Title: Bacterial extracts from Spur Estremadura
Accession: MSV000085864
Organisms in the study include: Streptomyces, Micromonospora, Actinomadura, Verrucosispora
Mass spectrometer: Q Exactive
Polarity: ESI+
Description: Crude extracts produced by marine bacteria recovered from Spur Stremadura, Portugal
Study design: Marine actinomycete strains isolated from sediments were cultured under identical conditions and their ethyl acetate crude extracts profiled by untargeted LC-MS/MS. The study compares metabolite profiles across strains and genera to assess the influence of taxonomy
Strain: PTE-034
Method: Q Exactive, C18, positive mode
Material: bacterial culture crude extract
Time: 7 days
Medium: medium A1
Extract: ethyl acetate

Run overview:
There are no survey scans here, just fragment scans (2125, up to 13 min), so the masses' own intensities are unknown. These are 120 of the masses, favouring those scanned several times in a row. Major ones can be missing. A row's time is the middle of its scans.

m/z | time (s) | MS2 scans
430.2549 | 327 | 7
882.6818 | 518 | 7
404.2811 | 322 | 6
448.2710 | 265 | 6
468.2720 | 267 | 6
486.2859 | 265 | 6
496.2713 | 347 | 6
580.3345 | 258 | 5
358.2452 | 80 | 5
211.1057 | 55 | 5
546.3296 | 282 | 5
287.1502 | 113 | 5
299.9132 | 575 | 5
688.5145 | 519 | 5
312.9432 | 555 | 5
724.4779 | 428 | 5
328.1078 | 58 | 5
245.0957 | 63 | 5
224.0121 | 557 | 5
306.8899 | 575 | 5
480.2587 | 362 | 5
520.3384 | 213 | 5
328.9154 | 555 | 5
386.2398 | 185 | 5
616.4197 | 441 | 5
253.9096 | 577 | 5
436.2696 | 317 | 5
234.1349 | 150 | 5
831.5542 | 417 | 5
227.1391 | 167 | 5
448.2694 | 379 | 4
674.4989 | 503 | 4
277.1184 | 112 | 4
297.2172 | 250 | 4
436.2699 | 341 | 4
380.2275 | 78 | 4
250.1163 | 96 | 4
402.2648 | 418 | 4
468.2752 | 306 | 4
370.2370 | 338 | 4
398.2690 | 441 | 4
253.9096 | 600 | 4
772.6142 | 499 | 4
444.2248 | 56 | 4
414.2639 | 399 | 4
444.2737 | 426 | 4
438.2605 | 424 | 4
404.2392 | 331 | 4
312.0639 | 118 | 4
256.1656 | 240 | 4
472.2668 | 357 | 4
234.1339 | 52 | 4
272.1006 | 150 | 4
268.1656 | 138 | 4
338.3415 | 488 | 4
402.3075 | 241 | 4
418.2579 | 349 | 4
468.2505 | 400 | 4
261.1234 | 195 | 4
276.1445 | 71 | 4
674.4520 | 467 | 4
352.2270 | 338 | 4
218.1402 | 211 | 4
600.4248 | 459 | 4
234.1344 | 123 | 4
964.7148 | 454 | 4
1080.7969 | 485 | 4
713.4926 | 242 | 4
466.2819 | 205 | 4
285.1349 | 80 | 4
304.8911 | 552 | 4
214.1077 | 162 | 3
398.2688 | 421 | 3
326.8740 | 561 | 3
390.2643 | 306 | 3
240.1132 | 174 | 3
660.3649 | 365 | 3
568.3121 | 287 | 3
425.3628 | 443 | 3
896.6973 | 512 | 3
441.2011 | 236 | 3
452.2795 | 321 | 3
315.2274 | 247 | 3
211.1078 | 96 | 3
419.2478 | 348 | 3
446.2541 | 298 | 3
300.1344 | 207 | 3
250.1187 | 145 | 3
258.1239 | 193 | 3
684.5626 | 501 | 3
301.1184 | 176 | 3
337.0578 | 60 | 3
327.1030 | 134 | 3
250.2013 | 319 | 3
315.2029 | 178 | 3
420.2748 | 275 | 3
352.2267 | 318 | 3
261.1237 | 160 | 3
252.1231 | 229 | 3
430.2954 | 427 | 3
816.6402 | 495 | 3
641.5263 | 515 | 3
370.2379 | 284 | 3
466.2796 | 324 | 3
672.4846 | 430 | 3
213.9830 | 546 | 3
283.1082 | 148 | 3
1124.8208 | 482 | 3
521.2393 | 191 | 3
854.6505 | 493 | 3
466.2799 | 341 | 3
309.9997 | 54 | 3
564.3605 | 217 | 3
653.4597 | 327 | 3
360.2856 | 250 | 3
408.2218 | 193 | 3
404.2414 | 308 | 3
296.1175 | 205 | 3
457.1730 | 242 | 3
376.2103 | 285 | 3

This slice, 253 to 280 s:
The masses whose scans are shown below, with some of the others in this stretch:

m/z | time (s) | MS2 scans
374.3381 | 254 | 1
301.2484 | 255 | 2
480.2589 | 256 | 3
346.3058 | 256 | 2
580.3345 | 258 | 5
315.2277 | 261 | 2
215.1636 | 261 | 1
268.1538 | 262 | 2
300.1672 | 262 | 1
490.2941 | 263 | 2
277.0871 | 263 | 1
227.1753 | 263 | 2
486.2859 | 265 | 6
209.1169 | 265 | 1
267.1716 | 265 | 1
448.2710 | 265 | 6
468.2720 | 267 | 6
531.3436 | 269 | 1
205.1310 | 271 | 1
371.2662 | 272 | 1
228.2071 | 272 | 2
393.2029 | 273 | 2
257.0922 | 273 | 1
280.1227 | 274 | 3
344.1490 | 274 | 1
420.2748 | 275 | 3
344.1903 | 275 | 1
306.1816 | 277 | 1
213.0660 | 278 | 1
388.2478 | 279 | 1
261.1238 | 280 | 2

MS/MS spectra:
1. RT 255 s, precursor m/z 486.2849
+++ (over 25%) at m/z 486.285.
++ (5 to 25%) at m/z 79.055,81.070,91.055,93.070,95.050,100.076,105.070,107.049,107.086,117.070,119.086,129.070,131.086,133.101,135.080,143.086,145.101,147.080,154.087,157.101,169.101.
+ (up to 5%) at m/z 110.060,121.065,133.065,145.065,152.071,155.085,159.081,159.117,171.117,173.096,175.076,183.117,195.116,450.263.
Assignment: C28H40NO6+; most likely C28H39NO6 as [M+H]+. No structure assigned. Estimated probability 0.80.
Peak assignments: 486.285 C28H40NO6+ (precursor); 450.263 C28H36NO4+; 195.116 C15H15+; 183.117 C14H15+; 175.076 C11H11O2+; 173.096 C12H13O+; 171.117 C13H15+; 169.101 C13H13+; 159.117 C12H15+; 159.081 C11H11O+; 157.101 C12H13+; 155.085 C12H11+; 154.087 C8H12NO2+; 152.071 C8H10NO2+; 147.080 C10H11O+; 145.101 C11H13+; 145.065 C10H9O+; 143.086 C11H11+; 135.080 C9H11O+; 133.101 C10H13+; 133.065 C9H9O+; 131.086 C10H11+; 129.070 C10H9+; 121.065 C8H9O+; 119.086 C9H11+; 117.070 C9H9+; 110.060 C6H8NO+; 107.086 C8H11+; 107.049 C7H7O+; 105.070 C8H9+; 100.076 C5H10NO+; 95.050 C6H7O+; 93.070 C7H9+; 91.055 C7H7+; 81.070 C6H9+; 79.055 C6H7+

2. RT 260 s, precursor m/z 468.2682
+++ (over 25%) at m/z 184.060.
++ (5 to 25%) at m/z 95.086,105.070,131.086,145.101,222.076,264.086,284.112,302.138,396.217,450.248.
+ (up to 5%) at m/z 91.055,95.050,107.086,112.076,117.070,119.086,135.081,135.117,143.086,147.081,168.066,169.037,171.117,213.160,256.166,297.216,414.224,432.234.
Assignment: Comes out with scan 1, and the two masses fit one molecule, C28H39NO6, as [M+H]+ there and [M+H-H2O]+ here. Without that clue: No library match. No formula scored well. Low-mass fragments fit 145.101 C11H13+, 131.086 C10H11+, 105.070 C8H9+, 95.086 C7H11+.

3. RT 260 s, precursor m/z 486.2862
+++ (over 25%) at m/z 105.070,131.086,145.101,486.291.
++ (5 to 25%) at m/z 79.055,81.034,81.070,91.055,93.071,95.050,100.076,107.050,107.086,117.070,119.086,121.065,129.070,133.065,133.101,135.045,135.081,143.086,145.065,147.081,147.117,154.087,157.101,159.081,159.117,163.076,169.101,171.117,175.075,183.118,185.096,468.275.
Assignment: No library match. Ranked ion formulas (unconfirmed): C28H40NO6+ 0.72; C21H45NO9P+ 0.20. Under C28H40NO6+: fragment formulas: 468.275 C28H38NO5+, 185.096 C13H13O+, 183.118 C14H15+, 175.075 C11H11O2+, 171.117 C13H15+, 169.101 C13H13+, 163.076 C10H11O2+, 159.117 C12H15+, 159.081 C11H11O+, 157.101 C12H13+, 154.087 C8H12NO2+, 147.117 C11H15+, 147.081 C10H11O+, 145.101 C11H13+, 145.065 C10H9O+, 143.086 C11H11+, 135.081 C9H11O+, 135.045 C8H7O2+, 133.101 C10H13+, 133.065 C9H9O+, 131.086 C10H11+, 129.070 C10H9+, 121.065 C8H9O+, 119.086 C9H11+, 117.070 C9H9+, 107.086 C8H11+, 107.050 C7H7O+, 105.070 C8H9+, 100.076 C5H10NO+, 95.050 C6H7O+, 93.071 C7H9+, 91.055 C7H7+, 81.070 C6H9+, 81.034 C5H5O+, 79.055 C6H7+. Losses from the precursor: H2O to 468.275.

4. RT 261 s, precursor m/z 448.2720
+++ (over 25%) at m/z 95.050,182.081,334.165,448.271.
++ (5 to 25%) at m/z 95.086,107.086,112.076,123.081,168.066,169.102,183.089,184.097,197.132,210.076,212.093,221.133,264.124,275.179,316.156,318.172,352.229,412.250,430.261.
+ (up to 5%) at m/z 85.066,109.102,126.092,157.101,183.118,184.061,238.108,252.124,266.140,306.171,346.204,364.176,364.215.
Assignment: C25H38NO6+; most likely C25H37NO6 as [M+H]+. No structure assigned. Estimated probability 0.83.
Peak assignments: 448.271 C25H38NO6+ (precursor); 430.261 C25H36NO5+; 412.250 C25H34NO4+; 364.176 C19H26NO6+; 352.229 C23H30NO2+; 334.165 C18H24NO5+; 318.172 C18H24NO4+; 316.156 C18H22NO4+; 306.171 C17H24NO4+; 266.140 C14H20NO4+; 264.124 C14H18NO4+; 252.124 C13H18NO4+; 238.108 C12H16NO4+; 221.133 C17H17+; 212.093 C10H14NO4+; 210.076 C10H12NO4+; 197.132 C15H17+; 184.097 C9H14NO3+; 184.061 C8H10NO4+; 183.118 C14H15+; 182.081 C9H12NO3+; 169.102 C13H13+; 168.066 C8H10NO3+; 157.101 C12H13+; 123.081 C8H11O+; 112.076 C6H10NO+; 109.102 C8H13+; 107.086 C8H11+; 95.086 C7H11+; 95.050 C6H7O+; 85.066 C5H9O+

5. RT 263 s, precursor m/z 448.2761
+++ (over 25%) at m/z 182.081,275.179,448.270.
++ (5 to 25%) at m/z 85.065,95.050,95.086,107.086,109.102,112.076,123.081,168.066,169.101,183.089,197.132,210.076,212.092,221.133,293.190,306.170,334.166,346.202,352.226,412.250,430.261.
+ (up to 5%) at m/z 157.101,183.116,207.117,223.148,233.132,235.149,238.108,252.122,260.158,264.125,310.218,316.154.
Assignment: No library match. No formula scored well. Low-mass fragments fit 169.101 C13H13+, 157.101 C12H13+, 109.102 C8H13+, 107.086 C8H11+, 95.086 C7H11+, 95.050 C6H7O+, 85.065 C5H9O+.

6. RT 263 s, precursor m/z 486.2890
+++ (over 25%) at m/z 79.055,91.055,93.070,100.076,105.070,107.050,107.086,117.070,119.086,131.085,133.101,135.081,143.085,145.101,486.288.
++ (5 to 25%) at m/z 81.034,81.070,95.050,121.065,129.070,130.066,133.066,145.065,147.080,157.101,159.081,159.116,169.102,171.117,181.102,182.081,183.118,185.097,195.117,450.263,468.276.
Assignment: C28H40NO6+; most likely C28H39NO6 as [M+H]+. No structure assigned. Estimated probability 0.80.
Peak assignments: 486.288 C28H40NO6+ (precursor); 468.276 C28H38NO5+; 450.263 C28H36NO4+; 195.117 C15H15+; 185.097 C13H13O+; 183.118 C14H15+; 182.081 C9H12NO3+; 181.102 C14H13+; 171.117 C13H15+; 169.102 C13H13+; 159.116 C12H15+; 159.081 C11H11O+; 157.101 C12H13+; 147.080 C10H11O+; 145.101 C11H13+; 145.065 C10H9O+; 143.085 C11H11+; 135.081 C9H11O+; 133.101 C10H13+; 133.066 C9H9O+; 131.085 C10H11+; 130.066 C9H8N+; 129.070 C10H9+; 121.065 C8H9O+; 119.086 C9H11+; 117.070 C9H9+; 107.086 C8H11+; 107.050 C7H7O+; 105.070 C8H9+; 100.076 C5H10NO+; 95.050 C6H7O+; 93.070 C7H9+; 91.055 C7H7+; 81.070 C6H9+; 81.034 C5H5O+; 79.055 C6H7+

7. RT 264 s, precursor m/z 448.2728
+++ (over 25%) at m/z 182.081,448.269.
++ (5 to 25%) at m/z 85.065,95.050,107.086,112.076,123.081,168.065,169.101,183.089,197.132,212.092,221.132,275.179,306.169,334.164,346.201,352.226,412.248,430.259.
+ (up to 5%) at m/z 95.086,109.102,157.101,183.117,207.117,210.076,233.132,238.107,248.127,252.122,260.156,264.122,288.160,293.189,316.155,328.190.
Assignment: Ion formula probably C25H38NO6+. A better scan would help confirm this. Estimated probability 0.83.
Peak assignments: 448.269 C25H38NO6+ (precursor); 430.259 C25H36NO5+; 412.248 C25H34NO4+; 352.226 C23H30NO2+; 346.201 C20H28NO4+; 334.164 C18H24NO5+; 328.190 C20H26NO3+; 316.155 C18H22NO4+; 306.169 C17H24NO4+; 288.160 C17H22NO3+; 264.122 C14H18NO4+; 252.122 C13H18NO4+; 248.127 C14H18NO3+; 238.107 C12H16NO4+; 221.132 C17H17+; 212.092 C10H14NO4+; 210.076 C10H12NO4+; 197.132 C15H17+; 183.117 C14H15+; 182.081 C9H12NO3+; 169.101 C13H13+; 168.065 C8H10NO3+; 123.081 C8H11O+; 112.076 C6H10NO+; 109.102 C8H13+; 107.086 C8H11+; 95.086 C7H11+; 95.050 C6H7O+; 85.065 C5H9O+

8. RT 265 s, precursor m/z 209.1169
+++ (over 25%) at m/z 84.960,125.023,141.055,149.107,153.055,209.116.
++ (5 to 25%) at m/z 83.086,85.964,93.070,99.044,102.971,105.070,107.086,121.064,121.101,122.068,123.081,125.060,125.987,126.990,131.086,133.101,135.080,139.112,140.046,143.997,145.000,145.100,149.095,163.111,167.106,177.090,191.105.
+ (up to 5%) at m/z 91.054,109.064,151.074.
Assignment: Ion formula C12H17O3+; adduct and structure open. Estimated probability 0.99.
Candidates for C12H16O3 [M+H]+, with the chance of each: Primin, CCCCCC1=CC(=O)C=C(OC)C1=O, p=0.07; COC1=C2CCCC(=O)C2(C)CCC1=O, p=0.04; COC1=CC(=O)C2C(O)=C1CCC2(C)C, p=0.04; none of these, p=0.85
Peak assignments: 209.116 C12H17O3+ (precursor); 177.090 C11H13O2+; 167.106 C10H15O2+; 163.111 C11H15O+; 153.055 C8H9O3+; 149.095 C10H13O+; 141.055 C7H9O3+; 140.046 C7H8O3+•; 139.112 C9H15O+; 135.080 C9H11O+; 133.101 C10H13+; 131.086 C10H11+; 125.060 C7H9O2+; 125.023 C6H5O3+; 123.081 C8H11O+; 121.101 C9H13+; 121.064 C8H9O+; 109.064 C7H9O+; 107.086 C8H11+; 105.070 C8H9+; 99.044 C5H7O2+; 93.070 C7H9+; 91.054 C7H7+; 83.086 C6H11+

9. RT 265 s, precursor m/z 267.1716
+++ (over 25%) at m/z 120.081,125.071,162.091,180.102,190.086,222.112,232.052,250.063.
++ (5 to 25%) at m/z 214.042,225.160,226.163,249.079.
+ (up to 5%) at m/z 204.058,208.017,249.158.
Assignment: Ion formula C14H23N2O3+; adduct and structure open. Estimated probability 0.99. Likely class: Carboxylic acids and derivatives.
Peak assignments: 225.160 C12H21N2O2+; 222.112 C12H16NO3+; 190.086 C11H12NO2+; 180.102 C10H14NO2+; 162.091 C10H12NO+; 125.071 C6H9N2O+; 120.081 C8H10N+

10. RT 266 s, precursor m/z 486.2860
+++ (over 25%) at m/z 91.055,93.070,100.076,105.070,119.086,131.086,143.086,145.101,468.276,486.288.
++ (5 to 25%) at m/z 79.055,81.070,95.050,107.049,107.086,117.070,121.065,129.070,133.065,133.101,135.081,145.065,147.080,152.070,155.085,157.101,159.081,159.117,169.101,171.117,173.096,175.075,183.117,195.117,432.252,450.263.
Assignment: Ion formula C28H40NO6+; adduct and structure open. Estimated probability 1.00.
Peak assignments: 486.288 C28H40NO6+ (precursor); 468.276 C28H38NO5+; 450.263 C28H36NO4+; 432.252 C28H34NO3+; 195.117 C15H15+; 183.117 C14H15+; 175.075 C11H11O2+; 173.096 C12H13O+; 171.117 C13H15+; 169.101 C13H13+; 159.117 C12H15+; 159.081 C11H11O+; 157.101 C12H13+; 155.085 C12H11+; 152.070 C8H10NO2+; 147.080 C10H11O+; 145.101 C11H13+; 145.065 C10H9O+; 143.086 C11H11+; 135.081 C9H11O+; 133.101 C10H13+; 133.065 C9H9O+; 131.086 C10H11+; 129.070 C10H9+; 121.065 C8H9O+; 119.086 C9H11+; 117.070 C9H9+; 107.086 C8H11+; 107.049 C7H7O+; 105.070 C8H9+; 100.076 C5H10NO+; 95.050 C6H7O+; 93.070 C7H9+; 91.055 C7H7+; 81.070 C6H9+; 79.055 C6H7+

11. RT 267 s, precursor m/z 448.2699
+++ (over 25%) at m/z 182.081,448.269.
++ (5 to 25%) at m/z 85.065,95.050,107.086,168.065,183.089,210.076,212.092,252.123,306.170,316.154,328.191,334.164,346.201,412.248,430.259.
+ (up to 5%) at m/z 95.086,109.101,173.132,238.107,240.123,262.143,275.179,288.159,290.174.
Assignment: C25H38NO6+; most likely C25H37NO6 as [M+H]+. No structure assigned. Estimated probability 0.87.
Peak assignments: 448.269 C25H38NO6+ (precursor); 430.259 C25H36NO5+; 412.248 C25H34NO4+; 346.201 C20H28NO4+; 334.164 C18H24NO5+; 328.191 C20H26NO3+; 316.154 C18H22NO4+; 306.170 C17H24NO4+; 288.159 C17H22NO3+; 252.123 C13H18NO4+; 212.092 C10H14NO4+; 210.076 C10H12NO4+; 183.089 C9H13NO3+•; 182.081 C9H12NO3+; 168.065 C8H10NO3+; 109.101 C8H13+; 107.086 C8H11+; 95.086 C7H11+; 95.050 C6H7O+; 85.065 C5H9O+

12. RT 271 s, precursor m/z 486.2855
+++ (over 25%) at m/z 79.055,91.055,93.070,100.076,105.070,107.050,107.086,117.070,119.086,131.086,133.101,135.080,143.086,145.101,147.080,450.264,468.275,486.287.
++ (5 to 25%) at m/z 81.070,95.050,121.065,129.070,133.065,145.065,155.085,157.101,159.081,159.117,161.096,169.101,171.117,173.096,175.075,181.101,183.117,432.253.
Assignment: Ion formula C28H40NO6+; adduct and structure open. Estimated probability 1.00.
Peak assignments: 486.287 C28H40NO6+ (precursor); 468.275 C28H38NO5+; 450.264 C28H36NO4+; 432.253 C28H34NO3+; 183.117 C14H15+; 181.101 C14H13+; 175.075 C11H11O2+; 173.096 C12H13O+; 171.117 C13H15+; 169.101 C13H13+; 161.096 C11H13O+; 159.117 C12H15+; 159.081 C11H11O+; 157.101 C12H13+; 155.085 C12H11+; 147.080 C10H11O+; 145.101 C11H13+; 145.065 C10H9O+; 143.086 C11H11+; 135.080 C9H11O+; 133.101 C10H13+; 133.065 C9H9O+; 131.086 C10H11+; 129.070 C10H9+; 121.065 C8H9O+; 119.086 C9H11+; 117.070 C9H9+; 107.086 C8H11+; 107.050 C7H7O+; 105.070 C8H9+; 100.076 C5H10NO+; 95.050 C6H7O+; 93.070 C7H9+; 91.055 C7H7+; 81.070 C6H9+; 79.055 C6H7+

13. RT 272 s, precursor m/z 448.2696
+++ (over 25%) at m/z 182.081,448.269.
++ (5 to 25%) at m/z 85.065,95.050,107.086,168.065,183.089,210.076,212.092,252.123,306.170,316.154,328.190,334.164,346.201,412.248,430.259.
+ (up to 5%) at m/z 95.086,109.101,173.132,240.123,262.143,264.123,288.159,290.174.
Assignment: C25H38NO6+; most likely C25H37NO6 as [M+H]+. No structure assigned. Estimated probability 0.87.
Peak assignments: 448.269 C25H38NO6+ (precursor); 430.259 C25H36NO5+; 412.248 C25H34NO4+; 346.201 C20H28NO4+; 334.164 C18H24NO5+; 328.190 C20H26NO3+; 316.154 C18H22NO4+; 306.170 C17H24NO4+; 262.143 C15H20NO3+; 252.123 C13H18NO4+; 212.092 C10H14NO4+; 210.076 C10H12NO4+; 182.081 C9H12NO3+; 168.065 C8H10NO3+; 109.101 C8H13+; 107.086 C8H11+; 95.086 C7H11+; 95.050 C6H7O+; 85.065 C5H9O+

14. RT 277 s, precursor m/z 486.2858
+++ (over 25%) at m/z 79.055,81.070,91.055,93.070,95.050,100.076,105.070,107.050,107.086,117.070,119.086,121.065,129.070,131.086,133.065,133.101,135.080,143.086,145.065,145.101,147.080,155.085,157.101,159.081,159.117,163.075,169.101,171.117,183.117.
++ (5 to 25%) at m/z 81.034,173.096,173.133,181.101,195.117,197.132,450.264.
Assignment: C28H40NO6+; most likely C28H39NO6 as [M+H]+. No structure assigned. Estimated probability 0.80.
Peak assignments: 450.264 C28H36NO4+; 197.132 C15H17+; 195.117 C15H15+; 183.117 C14H15+; 181.101 C14H13+; 173.133 C13H17+; 173.096 C12H13O+; 171.117 C13H15+; 169.101 C13H13+; 163.075 C10H11O2+; 159.117 C12H15+; 159.081 C11H11O+; 157.101 C12H13+; 155.085 C12H11+; 147.080 C10H11O+; 145.101 C11H13+; 145.065 C10H9O+; 143.086 C11H11+; 135.080 C9H11O+; 133.101 C10H13+; 133.065 C9H9O+; 131.086 C10H11+; 129.070 C10H9+; 121.065 C8H9O+; 119.086 C9H11+; 117.070 C9H9+; 107.086 C8H11+; 107.050 C7H7O+; 105.070 C8H9+; 100.076 C5H10NO+; 95.050 C6H7O+; 93.070 C7H9+; 91.055 C7H7+; 81.070 C6H9+; 81.034 C5H5O+; 79.055 C6H7+

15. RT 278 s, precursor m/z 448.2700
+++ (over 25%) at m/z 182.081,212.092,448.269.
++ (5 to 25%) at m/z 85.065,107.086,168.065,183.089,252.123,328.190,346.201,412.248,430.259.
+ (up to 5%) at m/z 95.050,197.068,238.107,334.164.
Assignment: C25H38NO6+; most likely C25H37NO6 as [M+H]+. No structure assigned. Estimated probability 0.92.
Peak assignments: 448.269 C25H38NO6+ (precursor); 430.259 C25H36NO5+; 412.248 C25H34NO4+; 346.201 C20H28NO4+; 328.190 C20H26NO3+; 252.123 C13H18NO4+; 212.092 C10H14NO4+; 182.081 C9H12NO3+; 168.065 C8H10NO3+; 107.086 C8H11+; 95.050 C6H7O+; 85.065 C5H9O+

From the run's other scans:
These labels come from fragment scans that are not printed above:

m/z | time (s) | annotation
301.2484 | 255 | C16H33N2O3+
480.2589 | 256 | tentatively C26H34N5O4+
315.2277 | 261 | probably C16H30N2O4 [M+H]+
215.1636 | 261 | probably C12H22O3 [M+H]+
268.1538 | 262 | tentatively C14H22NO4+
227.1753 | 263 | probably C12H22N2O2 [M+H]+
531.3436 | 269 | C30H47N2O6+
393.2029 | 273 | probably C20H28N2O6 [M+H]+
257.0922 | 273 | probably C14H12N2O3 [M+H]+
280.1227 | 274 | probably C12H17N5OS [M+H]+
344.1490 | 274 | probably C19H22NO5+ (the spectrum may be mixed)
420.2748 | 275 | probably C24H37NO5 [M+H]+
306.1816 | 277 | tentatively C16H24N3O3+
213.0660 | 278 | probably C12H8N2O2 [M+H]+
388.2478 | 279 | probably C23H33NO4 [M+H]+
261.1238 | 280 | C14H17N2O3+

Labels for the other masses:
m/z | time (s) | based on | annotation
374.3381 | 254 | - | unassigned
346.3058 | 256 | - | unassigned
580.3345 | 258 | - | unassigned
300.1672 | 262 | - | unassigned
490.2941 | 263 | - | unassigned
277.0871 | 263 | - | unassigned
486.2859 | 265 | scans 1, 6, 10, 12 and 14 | probably C28H39NO6 [M+H]+
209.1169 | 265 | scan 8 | C12H17O3+
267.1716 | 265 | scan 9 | C14H23N2O3+
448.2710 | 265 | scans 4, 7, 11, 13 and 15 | probably C25H37NO6 [M+H]+
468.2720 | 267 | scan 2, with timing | probably [M+H-H2O]+ of the molecule that gives 486.2859 (C28H39NO6)
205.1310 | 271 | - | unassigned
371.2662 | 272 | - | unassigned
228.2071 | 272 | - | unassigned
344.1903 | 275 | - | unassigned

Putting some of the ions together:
- At 265 s, 2 masses probably come from one molecule, C28H39NO6: 486.2859 [M+H]+ and 468.2720 [M+H-H2O]+.